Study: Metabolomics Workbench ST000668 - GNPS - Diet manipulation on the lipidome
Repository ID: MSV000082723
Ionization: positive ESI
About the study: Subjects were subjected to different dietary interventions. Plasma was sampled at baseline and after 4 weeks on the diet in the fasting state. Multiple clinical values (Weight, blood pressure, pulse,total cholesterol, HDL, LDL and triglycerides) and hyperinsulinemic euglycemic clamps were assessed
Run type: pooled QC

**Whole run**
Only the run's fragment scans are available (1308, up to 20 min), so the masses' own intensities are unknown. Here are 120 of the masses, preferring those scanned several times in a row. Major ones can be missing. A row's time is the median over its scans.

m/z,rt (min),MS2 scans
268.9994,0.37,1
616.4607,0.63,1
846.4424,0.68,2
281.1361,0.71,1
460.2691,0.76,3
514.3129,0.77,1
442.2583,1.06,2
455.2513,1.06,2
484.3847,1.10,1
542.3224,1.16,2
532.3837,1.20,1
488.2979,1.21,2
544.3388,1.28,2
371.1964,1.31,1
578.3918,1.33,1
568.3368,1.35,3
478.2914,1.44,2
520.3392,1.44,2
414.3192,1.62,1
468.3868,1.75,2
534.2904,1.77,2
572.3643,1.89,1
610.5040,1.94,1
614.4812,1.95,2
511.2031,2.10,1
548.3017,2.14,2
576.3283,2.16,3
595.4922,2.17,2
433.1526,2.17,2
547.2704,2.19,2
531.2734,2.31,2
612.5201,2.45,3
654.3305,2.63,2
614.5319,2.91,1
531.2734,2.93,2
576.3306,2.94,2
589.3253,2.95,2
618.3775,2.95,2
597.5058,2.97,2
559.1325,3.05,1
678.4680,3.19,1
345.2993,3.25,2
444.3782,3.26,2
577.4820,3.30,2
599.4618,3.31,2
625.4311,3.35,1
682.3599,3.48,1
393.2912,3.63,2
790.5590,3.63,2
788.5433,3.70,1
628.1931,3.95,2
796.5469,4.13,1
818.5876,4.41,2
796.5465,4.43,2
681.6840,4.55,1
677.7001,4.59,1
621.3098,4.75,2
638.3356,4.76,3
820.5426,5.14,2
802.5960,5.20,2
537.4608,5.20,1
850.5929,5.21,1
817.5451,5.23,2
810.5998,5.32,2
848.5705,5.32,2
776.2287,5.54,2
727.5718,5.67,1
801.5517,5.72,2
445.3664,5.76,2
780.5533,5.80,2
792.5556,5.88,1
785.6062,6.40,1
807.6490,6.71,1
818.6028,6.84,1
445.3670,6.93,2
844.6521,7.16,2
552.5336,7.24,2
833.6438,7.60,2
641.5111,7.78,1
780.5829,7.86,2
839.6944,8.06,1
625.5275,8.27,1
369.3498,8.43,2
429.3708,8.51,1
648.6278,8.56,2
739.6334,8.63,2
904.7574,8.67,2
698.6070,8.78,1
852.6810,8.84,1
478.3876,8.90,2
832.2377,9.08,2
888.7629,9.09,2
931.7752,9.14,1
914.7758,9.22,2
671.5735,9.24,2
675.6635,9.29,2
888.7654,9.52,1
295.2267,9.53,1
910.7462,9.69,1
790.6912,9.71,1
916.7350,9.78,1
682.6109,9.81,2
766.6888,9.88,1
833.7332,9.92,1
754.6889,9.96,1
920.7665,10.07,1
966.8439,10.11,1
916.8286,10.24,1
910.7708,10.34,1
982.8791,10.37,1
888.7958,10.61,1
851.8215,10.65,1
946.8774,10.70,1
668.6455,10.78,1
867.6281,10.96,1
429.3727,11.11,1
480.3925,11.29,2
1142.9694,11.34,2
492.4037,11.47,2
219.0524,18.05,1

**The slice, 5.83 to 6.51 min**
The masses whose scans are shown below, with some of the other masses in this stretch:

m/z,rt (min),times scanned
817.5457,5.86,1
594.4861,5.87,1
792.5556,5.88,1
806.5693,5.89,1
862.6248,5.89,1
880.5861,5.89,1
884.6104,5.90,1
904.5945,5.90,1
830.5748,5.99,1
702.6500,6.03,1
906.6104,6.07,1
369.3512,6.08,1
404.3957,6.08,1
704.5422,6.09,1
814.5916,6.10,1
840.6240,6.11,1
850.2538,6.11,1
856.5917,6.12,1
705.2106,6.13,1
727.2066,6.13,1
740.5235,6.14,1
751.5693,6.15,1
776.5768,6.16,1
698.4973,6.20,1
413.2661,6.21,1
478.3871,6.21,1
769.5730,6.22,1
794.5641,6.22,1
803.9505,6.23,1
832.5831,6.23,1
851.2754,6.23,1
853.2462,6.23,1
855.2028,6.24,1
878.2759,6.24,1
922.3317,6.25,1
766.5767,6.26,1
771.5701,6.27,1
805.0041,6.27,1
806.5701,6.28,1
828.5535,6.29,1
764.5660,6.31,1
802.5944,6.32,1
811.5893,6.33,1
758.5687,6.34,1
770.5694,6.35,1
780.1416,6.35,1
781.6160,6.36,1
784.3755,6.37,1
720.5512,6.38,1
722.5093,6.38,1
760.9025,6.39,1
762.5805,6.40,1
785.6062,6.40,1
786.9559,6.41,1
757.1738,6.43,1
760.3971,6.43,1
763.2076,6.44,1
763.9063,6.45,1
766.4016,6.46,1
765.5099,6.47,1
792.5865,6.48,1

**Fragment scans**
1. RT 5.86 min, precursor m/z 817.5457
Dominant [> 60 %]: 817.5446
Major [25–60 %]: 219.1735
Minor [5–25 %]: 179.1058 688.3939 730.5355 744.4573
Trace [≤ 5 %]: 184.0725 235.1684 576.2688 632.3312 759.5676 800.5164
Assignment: Composition C48H73N4O7+; not identified further.
Candidates for C48H69N3O7 [M+NH4]+, with the chance of each:
0.08 CC(C)(C)c1cc(Cn2c(=O)n(Cc3cc(C(C)(C)C)c(O)c(C(C)(C)C)c3)c(=O)n(Cc3cc(C(C)(C)C)c(O)c(C(C)(C)CO)c3)c2=O)cc(C(C)(C)C)c1O (in silico)
0.06 CC(C)(C)c1cc(Cn2c(=O)n(Cc3cc(C(C)(C)C)c(O)c(C(C)(C)C)c3)c(=O)n(Cc3cc(C(C)(C)C)c(O)c(C(C)(C)C)c3O)c2=O)cc(C(C)(C)C)c1O (in silico)
0.86 other
Annotated peaks:
817.5446 C48H73N4O7+ precursor
800.5164 C48H70N3O7+ loss of NH3
744.4573 C44H62N3O7+ loss of C4H11N
688.3939 C40H54N3O7+ loss of C8H19N
632.3312 C36H46N3O7+ loss of C12H27N
235.1684 C15H23O2+
219.1735 C15H23O+
179.1058 C11H15O2+

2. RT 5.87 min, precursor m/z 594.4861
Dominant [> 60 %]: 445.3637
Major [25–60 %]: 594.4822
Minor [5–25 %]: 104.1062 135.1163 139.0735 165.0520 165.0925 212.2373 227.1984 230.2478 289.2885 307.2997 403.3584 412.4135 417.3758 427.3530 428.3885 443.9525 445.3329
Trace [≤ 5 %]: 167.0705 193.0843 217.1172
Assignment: Low-mass fragments fit 135.1163 C10H15+, 104.1062 C5H14NO+.

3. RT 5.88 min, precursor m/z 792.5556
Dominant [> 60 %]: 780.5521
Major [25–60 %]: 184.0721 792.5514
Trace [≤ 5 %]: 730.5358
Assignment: C45H79NO8P+; most likely C45H78NO8P as [M+H]+. No structure assigned. This scan alone may not settle the call.
Annotated peaks:
792.5514 C45H79NO8P+ precursor
184.0721 C5H15NO4P+

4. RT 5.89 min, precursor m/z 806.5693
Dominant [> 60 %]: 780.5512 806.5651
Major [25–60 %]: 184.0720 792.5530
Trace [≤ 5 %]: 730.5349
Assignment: C46H81NO8P+; most likely C46H80NO8P as [M+H]+. No structure assigned.
Annotated peaks:
806.5651 C46H81NO8P+ precursor
792.5530 C45H79NO8P+ loss of CH2
780.5512 C44H79NO8P+ loss of C2H2
184.0720 C5H15NO4P+

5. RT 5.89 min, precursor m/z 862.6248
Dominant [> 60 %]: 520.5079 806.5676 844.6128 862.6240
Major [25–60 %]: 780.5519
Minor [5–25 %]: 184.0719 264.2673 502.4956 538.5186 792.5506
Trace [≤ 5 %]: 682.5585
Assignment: Composition C46H88NO13+; not identified further.
Annotated peaks:
862.6240 C46H88NO13+ precursor
844.6128 C46H86NO12+ loss of H2O
538.5186 C34H68NO3+
520.5079 C34H66NO2+
502.4956 C34H64NO+
264.2673 C18H34N+

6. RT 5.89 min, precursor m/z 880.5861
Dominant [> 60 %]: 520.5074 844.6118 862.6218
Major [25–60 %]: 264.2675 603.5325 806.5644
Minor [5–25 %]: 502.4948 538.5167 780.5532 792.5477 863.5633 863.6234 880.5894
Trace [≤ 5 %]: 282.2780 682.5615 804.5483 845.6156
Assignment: Best ion formula, uncertain: C45H87NO13P+.
Annotated peaks:
880.5894 C45H87NO13P+ precursor
863.5633 C45H84O13P+ loss of NH3
780.5532 C44H79NO8P+
682.5615 C40H76NO7+ loss of C5H11O6P
603.5325 C39H71O4+
538.5167 C34H68NO3+
520.5074 C34H66NO2+
502.4948 C34H64NO+
264.2675 C18H34N+

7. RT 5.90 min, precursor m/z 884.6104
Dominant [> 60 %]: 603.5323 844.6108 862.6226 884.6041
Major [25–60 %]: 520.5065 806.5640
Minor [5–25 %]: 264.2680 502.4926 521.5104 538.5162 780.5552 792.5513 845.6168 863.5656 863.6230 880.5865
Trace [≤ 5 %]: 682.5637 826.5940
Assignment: Best ion formula, uncertain: C46H87NNaO13+.
Annotated peaks:
884.6041 C46H87NNaO13+ precursor
806.5640 C42H80NO13+ loss of C4H7Na
780.5552 C42H79NNaO10+ loss of C4H8O3
538.5162 C34H68NO3+
502.4926 C32H65NNaO+
264.2680 C18H34N+

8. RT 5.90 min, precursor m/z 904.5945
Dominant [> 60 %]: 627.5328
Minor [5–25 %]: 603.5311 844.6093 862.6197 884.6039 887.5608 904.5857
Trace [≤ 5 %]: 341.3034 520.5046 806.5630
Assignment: C47H87NO13P+; most likely C47H83O13P as [M+NH4]+. No structure assigned.
Annotated peaks:
904.5857 C47H87NO13P+ precursor
887.5608 C47H84O13P+ loss of NH3
627.5328 C41H71O4+
603.5311 C39H71O4+
341.3034 C21H41O3+

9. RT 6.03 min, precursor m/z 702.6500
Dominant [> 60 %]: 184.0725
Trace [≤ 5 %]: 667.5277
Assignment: Ranked ion formulas (unconfirmed): C42H89NO4P+, score 0.17.

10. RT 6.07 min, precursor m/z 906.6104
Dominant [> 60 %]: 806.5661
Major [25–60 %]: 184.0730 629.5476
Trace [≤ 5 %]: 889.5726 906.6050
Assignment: Composition C47H89NO13P+; not identified further. Class: Glycerophospholipids.
Annotated peaks:
906.6050 C47H89NO13P+ precursor
806.5661 C46H81NO8P+
629.5476 C41H73O4+
184.0730 C5H15NO4P+

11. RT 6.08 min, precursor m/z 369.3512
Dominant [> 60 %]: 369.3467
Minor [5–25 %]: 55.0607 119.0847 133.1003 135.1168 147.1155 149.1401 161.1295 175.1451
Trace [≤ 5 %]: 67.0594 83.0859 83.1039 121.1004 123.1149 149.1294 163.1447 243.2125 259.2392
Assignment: Low-mass fragments fit 149.1401 C5H17N4O+, 135.1168 C10H15+, 133.1003 C10H13+, 121.1004 C9H13+, 119.0847 C9H11+.

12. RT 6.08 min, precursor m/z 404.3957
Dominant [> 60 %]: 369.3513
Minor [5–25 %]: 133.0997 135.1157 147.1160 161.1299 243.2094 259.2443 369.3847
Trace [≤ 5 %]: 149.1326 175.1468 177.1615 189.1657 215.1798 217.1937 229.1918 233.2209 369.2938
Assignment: Low-mass fragments fit 147.1160 C11H15+, 135.1157 C10H15+.

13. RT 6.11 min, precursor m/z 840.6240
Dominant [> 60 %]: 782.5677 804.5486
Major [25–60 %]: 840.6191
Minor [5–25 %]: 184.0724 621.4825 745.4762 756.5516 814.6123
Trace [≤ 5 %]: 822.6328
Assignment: Best ion formula, uncertain: C47H88N2O8P+. The selected precursor is its M+1 isotope peak.

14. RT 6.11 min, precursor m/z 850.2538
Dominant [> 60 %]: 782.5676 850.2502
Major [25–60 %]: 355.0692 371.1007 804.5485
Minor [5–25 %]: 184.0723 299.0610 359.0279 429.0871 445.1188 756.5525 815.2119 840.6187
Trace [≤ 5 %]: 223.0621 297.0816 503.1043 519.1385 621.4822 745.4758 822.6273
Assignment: Likely siloxane background ion. This scan alone may not settle the call.

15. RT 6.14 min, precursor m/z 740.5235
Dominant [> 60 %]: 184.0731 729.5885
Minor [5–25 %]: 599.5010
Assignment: Composition C41H75NO8P+; not identified further.

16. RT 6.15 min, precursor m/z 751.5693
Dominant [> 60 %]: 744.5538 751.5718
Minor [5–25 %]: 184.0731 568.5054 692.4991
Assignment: Composition C41H81N2NaO6P+; not identified further.

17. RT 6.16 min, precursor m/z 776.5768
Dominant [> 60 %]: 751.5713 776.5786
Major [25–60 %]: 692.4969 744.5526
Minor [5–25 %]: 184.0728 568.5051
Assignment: Best ion formula, uncertain: C42H83NO9P+. This scan alone may not settle the call.
Annotated peaks:
776.5786 C42H83NO9P+ precursor
744.5526 C41H79NO8P+ loss of CH4O
184.0728 C5H15NO4P+

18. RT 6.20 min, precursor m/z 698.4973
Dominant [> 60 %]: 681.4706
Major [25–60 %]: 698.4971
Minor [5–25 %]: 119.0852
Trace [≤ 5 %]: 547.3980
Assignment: Best ion formula, uncertain: C42H68NO7+.
Annotated peaks:
698.4971 C42H68NO7+ precursor
681.4706 C42H65O7+ loss of NH3
119.0852 C9H11+

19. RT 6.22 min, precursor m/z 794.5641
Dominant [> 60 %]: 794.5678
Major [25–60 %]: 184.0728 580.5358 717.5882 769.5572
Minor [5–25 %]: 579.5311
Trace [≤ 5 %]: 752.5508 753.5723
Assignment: Best ion formula, uncertain: C45H81NO8P+. This scan alone may not settle the call.

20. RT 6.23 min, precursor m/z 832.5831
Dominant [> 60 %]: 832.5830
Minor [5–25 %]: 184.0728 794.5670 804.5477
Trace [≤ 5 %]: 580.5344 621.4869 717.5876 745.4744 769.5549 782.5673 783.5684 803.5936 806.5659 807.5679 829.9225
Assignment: PC 40:7, C48H82NO8P, [M+H]+; phosphatidylcholine by its class-specific fragments. Sum composition; the individual chains are not resolved.
Annotated peaks:
832.5830 C48H83NO8P+ precursor
806.5659 C46H81NO8P+ loss of C2H2
804.5477 C46H79NO8P+ loss of C2H4
794.5670 C45H81NO8P+ loss of C3H2
782.5673 C44H81NO8P+ loss of C4H2
621.4869 C41H65O4+
184.0728 C5H15NO4P+

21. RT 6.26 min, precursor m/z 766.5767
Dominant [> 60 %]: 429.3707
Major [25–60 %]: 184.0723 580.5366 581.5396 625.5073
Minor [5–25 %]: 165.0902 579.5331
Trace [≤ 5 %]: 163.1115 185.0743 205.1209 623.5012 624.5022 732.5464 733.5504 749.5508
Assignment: Best ion formula, uncertain: C44H81NO7P+. This scan alone may not settle the call.
Annotated peaks:
579.5331 C37H71O4+ loss of C7H10NO3P
429.3707 C29H49O2+
184.0723 C5H15NO4P+
165.0902 C10H13O2+
163.1115 C11H15O+

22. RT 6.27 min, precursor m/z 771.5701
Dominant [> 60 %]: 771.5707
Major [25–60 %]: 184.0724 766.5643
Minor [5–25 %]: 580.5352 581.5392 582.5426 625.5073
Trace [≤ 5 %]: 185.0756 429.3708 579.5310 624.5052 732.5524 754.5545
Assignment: Best ion formula, uncertain: C43H81NO8P+. The selected precursor is its M+1 isotope peak.

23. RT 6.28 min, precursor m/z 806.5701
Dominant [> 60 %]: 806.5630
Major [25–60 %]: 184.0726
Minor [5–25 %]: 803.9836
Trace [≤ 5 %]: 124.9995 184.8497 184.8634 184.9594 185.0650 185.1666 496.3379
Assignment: PC 38:6, C46H80NO8P, [M+H]+; phosphatidylcholine by its class-specific fragments.
Annotated peaks:
806.5630 C46H81NO8P+ precursor
496.3379 C24H51NO7P+
184.0726 C5H15NO4P+
124.9995 C2H6O4P+

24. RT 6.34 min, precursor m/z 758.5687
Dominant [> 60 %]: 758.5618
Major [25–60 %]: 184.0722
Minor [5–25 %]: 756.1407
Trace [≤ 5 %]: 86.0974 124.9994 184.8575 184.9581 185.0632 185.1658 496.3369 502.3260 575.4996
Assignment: phosphatidylcholine; PC 34:2; C42H80NO8P; [M+H]+.
Annotated peaks:
758.5618 C42H81NO8P+ precursor
575.4996 C37H67O4+ loss of C5H14NO4P
502.3260 C26H49NO6P+
496.3369 C24H51NO7P+
184.0722 C5H15NO4P+
124.9994 C2H6O4P+

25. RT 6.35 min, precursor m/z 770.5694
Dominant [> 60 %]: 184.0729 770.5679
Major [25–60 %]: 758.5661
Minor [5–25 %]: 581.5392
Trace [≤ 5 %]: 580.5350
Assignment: Composition C43H81NO8P+; not identified further.
Annotated peaks:
770.5679 C43H81NO8P+ precursor
184.0729 C5H15NO4P+

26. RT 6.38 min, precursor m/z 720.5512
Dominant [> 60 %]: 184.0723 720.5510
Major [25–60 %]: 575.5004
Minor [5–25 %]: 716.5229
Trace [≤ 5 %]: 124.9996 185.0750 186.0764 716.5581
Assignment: Lipid: PC 31:0 (C39H78NO8P, [M+H]+). Only the total of carbons and double bonds is known.
Annotated peaks:
720.5510 C39H79NO8P+ precursor
575.5004 C37H67O4+
184.0723 C5H15NO4P+

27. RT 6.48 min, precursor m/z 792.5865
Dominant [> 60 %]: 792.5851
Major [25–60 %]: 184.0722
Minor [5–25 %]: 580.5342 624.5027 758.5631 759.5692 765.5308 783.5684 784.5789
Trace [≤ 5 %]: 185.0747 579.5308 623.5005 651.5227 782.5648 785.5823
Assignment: Lipid: PC O-38:6 (C46H82NO7P, [M+H]+).
Annotated peaks:
792.5851 C46H83NO7P+ precursor
579.5308 C37H71O4+
184.0722 C5H15NO4P+

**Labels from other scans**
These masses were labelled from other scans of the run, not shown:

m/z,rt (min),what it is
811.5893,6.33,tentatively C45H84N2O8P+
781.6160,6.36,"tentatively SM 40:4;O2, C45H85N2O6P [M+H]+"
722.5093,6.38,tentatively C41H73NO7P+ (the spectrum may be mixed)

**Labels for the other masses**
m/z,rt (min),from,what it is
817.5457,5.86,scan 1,C48H73N4O7+
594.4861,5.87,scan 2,no label
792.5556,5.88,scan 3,probably C45H78NO8P [M+H]+
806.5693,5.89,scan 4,probably C46H80NO8P [M+H]+
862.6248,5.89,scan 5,C46H88NO13+
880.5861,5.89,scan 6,tentatively C45H87NO13P+
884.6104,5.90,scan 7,tentatively C46H87NNaO13+
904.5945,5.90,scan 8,probably C47H83O13P [M+NH4]+
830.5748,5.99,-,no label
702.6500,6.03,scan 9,no label
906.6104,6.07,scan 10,C47H89NO13P+
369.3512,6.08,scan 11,no label
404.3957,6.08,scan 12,no label
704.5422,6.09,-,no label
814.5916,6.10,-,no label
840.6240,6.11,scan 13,perhaps an isotope peak of C47H88N2O8P+
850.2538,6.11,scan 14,probably a siloxane background ion
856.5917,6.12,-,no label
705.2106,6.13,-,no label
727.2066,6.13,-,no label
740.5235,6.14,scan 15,probably C41H75NO8P+
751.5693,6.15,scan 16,probably C41H81N2NaO6P+
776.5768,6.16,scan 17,tentatively C42H83NO9P+
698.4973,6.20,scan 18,tentatively C42H68NO7+
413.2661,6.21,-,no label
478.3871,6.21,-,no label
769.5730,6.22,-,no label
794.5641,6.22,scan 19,tentatively C45H81NO8P+
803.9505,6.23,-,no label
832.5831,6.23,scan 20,"PC 40:7, C48H82NO8P [M+H]+"
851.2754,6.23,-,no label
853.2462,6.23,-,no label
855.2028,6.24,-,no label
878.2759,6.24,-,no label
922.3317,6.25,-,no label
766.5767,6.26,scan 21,tentatively C44H81NO7P+
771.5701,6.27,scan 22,perhaps an isotope peak of C43H81NO8P+
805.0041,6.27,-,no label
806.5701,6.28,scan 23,"PC 38:6, C46H80NO8P [M+H]+"
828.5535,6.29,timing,probably [M+Na]+ of the molecule that gives 806.5701 (PC 38:6)
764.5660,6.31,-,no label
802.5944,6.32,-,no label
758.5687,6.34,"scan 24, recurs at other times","PC 34:2, C42H80NO8P [M+H]+ (perhaps background, or a peak's tail)"
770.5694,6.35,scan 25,C43H81NO8P+
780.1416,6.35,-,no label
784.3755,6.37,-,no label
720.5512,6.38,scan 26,"PC 31:0, C39H78NO8P [M+H]+"
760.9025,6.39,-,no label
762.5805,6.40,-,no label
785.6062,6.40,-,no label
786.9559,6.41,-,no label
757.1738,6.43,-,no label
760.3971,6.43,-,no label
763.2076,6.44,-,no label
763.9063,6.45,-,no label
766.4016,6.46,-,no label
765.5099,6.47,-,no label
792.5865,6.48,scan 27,"PC O-38:6, C46H82NO7P [M+H]+"

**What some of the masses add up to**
- At 6.28 min, 2 masses probably come from one molecule, PC 38:6 (C46H80NO8P): 806.5701 [M+H]+ and 828.5535 [M+Na]+.